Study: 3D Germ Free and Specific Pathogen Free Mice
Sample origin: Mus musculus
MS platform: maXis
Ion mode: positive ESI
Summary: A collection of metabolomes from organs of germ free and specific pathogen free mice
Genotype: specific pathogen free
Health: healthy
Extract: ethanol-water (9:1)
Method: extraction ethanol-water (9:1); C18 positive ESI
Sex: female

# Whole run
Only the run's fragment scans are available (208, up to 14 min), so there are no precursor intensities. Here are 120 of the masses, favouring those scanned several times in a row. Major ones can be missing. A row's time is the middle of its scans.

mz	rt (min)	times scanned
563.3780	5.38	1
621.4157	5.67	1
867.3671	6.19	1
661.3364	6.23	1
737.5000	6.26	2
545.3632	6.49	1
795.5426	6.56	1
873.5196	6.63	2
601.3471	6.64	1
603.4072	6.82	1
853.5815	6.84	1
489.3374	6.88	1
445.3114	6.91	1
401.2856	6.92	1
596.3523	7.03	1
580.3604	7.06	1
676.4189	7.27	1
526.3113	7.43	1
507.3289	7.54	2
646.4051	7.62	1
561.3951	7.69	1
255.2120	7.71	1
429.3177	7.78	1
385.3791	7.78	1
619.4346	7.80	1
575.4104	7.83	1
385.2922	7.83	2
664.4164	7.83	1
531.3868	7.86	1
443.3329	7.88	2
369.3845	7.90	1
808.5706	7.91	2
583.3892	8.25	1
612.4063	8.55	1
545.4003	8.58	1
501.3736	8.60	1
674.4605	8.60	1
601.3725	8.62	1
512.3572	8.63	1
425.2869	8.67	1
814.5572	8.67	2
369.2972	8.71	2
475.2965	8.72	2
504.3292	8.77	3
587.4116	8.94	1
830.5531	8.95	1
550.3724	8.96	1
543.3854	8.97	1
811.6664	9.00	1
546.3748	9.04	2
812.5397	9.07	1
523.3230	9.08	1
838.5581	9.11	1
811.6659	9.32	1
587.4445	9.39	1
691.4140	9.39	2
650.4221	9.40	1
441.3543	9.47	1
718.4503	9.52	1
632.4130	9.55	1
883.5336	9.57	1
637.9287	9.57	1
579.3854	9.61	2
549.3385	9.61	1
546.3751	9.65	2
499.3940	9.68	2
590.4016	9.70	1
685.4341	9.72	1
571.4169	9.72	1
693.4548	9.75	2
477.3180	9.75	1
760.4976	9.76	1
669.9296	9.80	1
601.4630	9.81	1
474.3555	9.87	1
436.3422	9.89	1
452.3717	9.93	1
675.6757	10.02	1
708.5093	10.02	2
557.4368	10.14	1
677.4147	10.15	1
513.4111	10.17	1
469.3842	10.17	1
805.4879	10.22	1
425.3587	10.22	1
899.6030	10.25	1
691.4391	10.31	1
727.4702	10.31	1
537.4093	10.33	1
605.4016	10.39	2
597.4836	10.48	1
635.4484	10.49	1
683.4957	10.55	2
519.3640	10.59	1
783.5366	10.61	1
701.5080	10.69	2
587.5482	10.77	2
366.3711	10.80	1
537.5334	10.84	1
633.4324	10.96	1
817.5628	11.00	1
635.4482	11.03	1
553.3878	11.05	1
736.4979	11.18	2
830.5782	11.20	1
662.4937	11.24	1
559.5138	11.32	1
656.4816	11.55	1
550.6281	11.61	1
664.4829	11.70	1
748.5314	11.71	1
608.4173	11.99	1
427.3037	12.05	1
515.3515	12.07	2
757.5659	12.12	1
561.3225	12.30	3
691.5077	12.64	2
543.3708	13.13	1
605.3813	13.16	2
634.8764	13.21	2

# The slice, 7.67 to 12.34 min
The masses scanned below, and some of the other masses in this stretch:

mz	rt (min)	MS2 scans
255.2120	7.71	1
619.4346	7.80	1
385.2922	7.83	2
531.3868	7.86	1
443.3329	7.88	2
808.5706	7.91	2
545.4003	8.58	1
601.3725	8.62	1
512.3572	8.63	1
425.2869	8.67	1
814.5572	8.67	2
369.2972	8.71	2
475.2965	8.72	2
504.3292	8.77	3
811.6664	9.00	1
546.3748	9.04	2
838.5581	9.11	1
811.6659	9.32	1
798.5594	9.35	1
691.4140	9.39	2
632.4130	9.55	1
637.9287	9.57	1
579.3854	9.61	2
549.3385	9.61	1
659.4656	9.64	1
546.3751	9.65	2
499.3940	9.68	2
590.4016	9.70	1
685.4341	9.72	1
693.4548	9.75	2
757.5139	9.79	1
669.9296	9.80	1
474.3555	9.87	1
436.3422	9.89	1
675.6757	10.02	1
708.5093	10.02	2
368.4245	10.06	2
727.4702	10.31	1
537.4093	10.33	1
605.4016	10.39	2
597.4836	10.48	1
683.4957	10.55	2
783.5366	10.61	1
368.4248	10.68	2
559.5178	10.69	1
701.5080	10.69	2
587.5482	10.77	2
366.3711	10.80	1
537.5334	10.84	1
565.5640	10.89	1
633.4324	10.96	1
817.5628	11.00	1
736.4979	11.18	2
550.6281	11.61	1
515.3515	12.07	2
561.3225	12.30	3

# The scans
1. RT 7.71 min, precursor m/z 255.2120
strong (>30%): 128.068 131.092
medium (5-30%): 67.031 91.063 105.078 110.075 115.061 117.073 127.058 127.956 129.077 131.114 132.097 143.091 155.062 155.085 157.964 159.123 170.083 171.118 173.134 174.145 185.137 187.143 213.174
Unassigned.

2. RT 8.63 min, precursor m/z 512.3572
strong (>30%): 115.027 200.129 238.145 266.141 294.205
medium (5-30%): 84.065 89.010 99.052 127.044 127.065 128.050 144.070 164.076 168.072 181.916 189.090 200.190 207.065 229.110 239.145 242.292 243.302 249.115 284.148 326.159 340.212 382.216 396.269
Ion formula probably C28H50NO7+.

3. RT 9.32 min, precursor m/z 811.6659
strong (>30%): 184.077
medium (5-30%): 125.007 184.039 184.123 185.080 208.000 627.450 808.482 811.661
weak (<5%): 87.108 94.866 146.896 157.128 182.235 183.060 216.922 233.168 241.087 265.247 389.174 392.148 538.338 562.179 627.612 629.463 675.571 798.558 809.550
Likely the lipid SM 42:3;O2 (C47H91N2O6P, [M+H]+). Estimated probability 0.75.
Assigned peaks:
- 811.661 precursor
- 629.463 C34H66N2O6P+
- 627.450 C34H64N2O6P+
- 241.087 C15H13O3+
- 208.000 C5H7NO6P+
- 184.077 C12H10NO+
- 184.039 C11H6NO2+

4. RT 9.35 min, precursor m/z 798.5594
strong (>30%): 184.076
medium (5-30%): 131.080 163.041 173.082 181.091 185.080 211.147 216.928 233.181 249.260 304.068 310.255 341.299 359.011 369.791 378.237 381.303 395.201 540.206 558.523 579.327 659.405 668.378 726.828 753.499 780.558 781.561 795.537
Ion formula probably C44H81NO9P+. This scan alone may not settle the call. Estimated probability 0.70.
Assigned peaks:
- 781.561 C44H80NO8P+•
- 780.558 C44H79NO8P+ (loss of H2O)
- 558.523 C37H68NO2+
- 395.201 C28H27O2+
- 381.303 C26H39NO+•
- 184.076 C12H10NO+

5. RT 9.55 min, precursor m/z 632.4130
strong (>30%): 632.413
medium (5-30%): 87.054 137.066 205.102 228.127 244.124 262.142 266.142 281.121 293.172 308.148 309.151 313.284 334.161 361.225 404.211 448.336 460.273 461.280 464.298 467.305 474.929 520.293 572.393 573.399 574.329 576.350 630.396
Losses from the precursor: C4H8 to 576.350, C2H4O2 to 572.393.

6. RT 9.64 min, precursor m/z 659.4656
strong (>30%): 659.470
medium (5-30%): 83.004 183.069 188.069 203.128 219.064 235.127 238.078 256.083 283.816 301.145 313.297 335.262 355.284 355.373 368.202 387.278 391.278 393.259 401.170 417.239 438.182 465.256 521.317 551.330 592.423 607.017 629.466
Ion formula probably C34H68NaO10+. Another ion of the same compound would help confirm this.

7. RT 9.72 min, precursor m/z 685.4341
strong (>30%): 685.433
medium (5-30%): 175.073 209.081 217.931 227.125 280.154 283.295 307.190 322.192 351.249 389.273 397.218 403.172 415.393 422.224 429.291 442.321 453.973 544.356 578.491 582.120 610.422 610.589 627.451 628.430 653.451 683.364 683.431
Ion formula C42H63NaO4P+; adduct and structure open. Another ion of the same compound would help confirm this.

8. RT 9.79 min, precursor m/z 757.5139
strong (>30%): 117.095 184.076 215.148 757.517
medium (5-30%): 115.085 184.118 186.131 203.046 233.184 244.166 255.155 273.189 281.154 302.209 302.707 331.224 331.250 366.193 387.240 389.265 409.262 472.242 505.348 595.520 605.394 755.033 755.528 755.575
A weak lead: LPS 34:5, C40H70NO9P, [M+NH4]+. Estimated probability 0.58.
Assigned peaks:
- 757.517 precursor
- 605.394 C30H58N2O8P+
- 389.265 C19H37N2O6+
- 366.193 C19H28NO6+
- 331.224 C16H31N2O5+
- 281.154 C19H21O2+
- 255.155 C9H23N2O6+
- 184.076 C12H10NO+

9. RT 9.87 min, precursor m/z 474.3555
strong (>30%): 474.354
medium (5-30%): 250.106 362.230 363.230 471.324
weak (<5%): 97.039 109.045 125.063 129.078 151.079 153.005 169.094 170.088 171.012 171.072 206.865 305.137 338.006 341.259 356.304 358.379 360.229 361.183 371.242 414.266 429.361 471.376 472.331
Ion formula probably C29H48NO4+.

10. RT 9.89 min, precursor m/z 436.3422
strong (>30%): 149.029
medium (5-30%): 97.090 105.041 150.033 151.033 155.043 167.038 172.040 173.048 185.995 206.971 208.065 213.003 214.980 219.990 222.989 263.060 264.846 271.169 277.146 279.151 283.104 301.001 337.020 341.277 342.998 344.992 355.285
Ion formula probably C26H46NO4+. Much of the strong signal is not assigned to this ion.

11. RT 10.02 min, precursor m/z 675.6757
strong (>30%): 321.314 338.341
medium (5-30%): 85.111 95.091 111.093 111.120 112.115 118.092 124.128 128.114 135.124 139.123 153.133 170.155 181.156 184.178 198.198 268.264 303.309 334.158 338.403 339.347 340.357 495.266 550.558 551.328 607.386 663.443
Ion formula probably C44H87N2O2+. Estimated probability 0.81.
Assigned peaks:
- 550.558 C36H72NO2+
- 340.357 C22H46NO+
- 338.341 C22H44NO+
- 321.314 C22H41O+
- 268.264 C17H34NO+
- 139.123 C8H15N2+

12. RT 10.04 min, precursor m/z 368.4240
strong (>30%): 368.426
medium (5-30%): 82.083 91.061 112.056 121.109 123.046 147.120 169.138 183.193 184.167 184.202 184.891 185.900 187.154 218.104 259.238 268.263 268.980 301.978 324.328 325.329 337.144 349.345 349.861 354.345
Ion formula probably C25H54N+. This scan alone may not settle the call.

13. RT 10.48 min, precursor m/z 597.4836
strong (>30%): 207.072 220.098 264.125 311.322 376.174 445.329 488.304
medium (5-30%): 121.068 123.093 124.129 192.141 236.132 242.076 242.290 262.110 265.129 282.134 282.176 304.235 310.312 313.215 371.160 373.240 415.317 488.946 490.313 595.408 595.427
Ion formula probably C34H65N2O6+. Another ion of the same compound would help confirm this.

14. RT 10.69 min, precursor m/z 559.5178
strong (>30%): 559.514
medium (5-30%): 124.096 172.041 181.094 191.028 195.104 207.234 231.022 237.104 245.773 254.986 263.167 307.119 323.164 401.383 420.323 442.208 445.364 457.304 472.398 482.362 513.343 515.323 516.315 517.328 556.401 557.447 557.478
Ion formula probably C34H68N2NaO2+. Another ion of the same compound would help confirm this.

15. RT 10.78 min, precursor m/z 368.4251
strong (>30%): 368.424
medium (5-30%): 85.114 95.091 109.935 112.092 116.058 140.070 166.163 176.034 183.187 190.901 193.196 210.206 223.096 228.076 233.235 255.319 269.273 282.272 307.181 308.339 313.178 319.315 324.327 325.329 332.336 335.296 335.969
Ion formula probably C25H54N+. This scan alone may not settle the call.

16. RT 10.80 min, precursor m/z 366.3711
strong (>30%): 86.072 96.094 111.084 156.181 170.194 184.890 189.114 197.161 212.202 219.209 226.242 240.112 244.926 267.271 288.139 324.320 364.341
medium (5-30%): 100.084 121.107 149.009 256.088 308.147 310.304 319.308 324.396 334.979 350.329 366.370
Ion formula probably C24H48NO+. This scan alone may not settle the call. Much of the strong signal is not assigned to this ion.

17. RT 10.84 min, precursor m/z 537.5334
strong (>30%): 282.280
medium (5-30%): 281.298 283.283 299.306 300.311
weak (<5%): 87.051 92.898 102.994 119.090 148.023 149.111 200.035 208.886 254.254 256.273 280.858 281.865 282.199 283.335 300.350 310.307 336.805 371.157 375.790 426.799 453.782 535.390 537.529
Likely formula C34H68N2O2 ([M+H]+, ion C34H69N2O2+). This scan alone may not settle the call. Estimated probability 0.76.
Candidates for C34H68N2O2 [M+H]+, with the chance of each:
- N-[2-(hexadecanoylamino)ethyl]hexadecanamide, CCCCCCCCCCCCCCCC(=O)NCCNC(=O)CCCCCCCCCCCCCCC (0.31)
- 2-hexyl-N-[2-(2-hexyldecanoylamino)ethyl]decanamide, CCCCCCCCC(CCCCCC)C(=O)NCCNC(=O)C(CCCCCC)CCCCCCCC (0.04)
- not listed (0.65)
Assigned peaks:
- 299.306 C18H39N2O+
- 282.280 C18H36NO+

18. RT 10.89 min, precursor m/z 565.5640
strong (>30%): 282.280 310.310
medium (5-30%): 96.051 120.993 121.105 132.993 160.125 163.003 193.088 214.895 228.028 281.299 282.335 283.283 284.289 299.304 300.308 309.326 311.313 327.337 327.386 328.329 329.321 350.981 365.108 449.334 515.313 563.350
Tentatively N-[2-(hexadecanoylamino)ethyl]octadecanamide, CCCCCCCCCCCCCCCCCC(=O)NCCNC(=O)CCCCCCCCCCCCCCC or a related isomer (C36H72N2O2, [M+H]+). This scan alone may not settle the call. Estimated probability 0.69.
Assigned peaks:
- 327.337 C20H43N2O+
- 310.310 C20H40NO+
- 309.326 C20H41N2+
- 299.304 C18H39N2O+
- 282.280 C18H36NO+

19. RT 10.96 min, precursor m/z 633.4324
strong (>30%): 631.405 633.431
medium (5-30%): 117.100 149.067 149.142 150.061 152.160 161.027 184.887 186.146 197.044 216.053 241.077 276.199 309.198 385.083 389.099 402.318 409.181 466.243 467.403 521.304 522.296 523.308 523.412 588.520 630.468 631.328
Ion formula probably C35H62NaO8+. This scan alone may not settle the call. Much of the strong signal is not assigned to this ion.

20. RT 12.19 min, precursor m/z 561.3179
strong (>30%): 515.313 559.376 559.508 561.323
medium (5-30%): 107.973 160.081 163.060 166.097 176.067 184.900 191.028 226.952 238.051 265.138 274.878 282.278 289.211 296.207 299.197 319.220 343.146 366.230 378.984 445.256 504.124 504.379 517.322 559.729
Losses from the precursor: CH2O2 to 515.313. Fragments with one fitting formula: 166.097 C8H12N3O+.

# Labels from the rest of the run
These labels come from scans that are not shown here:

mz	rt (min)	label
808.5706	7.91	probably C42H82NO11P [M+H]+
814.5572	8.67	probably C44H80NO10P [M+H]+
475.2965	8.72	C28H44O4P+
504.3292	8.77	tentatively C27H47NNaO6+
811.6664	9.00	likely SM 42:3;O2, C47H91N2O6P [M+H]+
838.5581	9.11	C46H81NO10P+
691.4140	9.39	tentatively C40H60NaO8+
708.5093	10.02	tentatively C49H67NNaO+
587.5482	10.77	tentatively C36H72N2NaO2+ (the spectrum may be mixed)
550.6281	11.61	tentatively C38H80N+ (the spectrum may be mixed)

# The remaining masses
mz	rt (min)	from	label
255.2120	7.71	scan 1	unknown
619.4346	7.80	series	likely a PEG-type polymer or detergent, in a series 44.026 Da apart in neutral mass
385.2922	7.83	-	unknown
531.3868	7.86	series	likely a PEG-type polymer or detergent, in a series 44.026 Da apart in neutral mass
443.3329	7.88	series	likely a PEG-type polymer or detergent, in a series 44.026 Da apart in neutral mass
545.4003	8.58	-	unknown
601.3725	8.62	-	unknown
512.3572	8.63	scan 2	tentatively C28H50NO7+
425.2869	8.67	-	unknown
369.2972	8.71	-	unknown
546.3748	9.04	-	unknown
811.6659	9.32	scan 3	likely SM 42:3;O2, C47H91N2O6P [M+H]+
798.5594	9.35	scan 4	tentatively C44H81NO9P+
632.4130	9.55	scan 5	unknown
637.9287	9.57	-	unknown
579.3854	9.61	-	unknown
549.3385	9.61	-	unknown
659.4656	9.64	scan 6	tentatively C34H68NaO10+
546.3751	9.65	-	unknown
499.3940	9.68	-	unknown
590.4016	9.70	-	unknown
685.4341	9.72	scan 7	probably C42H63NaO4P+
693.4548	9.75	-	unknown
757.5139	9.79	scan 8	tentatively LPS 34:5, C40H70NO9P [M+NH4]+
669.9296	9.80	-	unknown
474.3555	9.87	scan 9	tentatively C29H48NO4+
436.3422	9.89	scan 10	tentatively C26H46NO4+ (the spectrum may be mixed)
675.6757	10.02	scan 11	tentatively C44H87N2O2+
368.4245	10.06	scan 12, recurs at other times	tentatively C25H54N+ (perhaps background, or a peak's tail)
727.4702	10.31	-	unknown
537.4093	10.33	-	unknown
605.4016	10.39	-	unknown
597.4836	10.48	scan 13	tentatively C34H65N2O6+
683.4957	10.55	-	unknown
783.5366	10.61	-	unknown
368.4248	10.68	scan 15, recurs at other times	tentatively C25H54N+ (perhaps background, or a peak's tail)
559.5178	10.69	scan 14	tentatively C34H68N2NaO2+
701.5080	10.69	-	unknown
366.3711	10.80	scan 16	tentatively C24H48NO+ (the spectrum may be mixed)
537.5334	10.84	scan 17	probably C34H68N2O2 [M+H]+
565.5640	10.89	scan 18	tentatively N-[2-(hexadecanoylamino)ethyl]octadecanamide or an isomer, C36H72N2O2 [M+H]+, usually a lab contaminant
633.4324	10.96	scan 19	tentatively C35H62NaO8+ (the spectrum may be mixed)
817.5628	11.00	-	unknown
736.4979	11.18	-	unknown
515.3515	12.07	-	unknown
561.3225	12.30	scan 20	unknown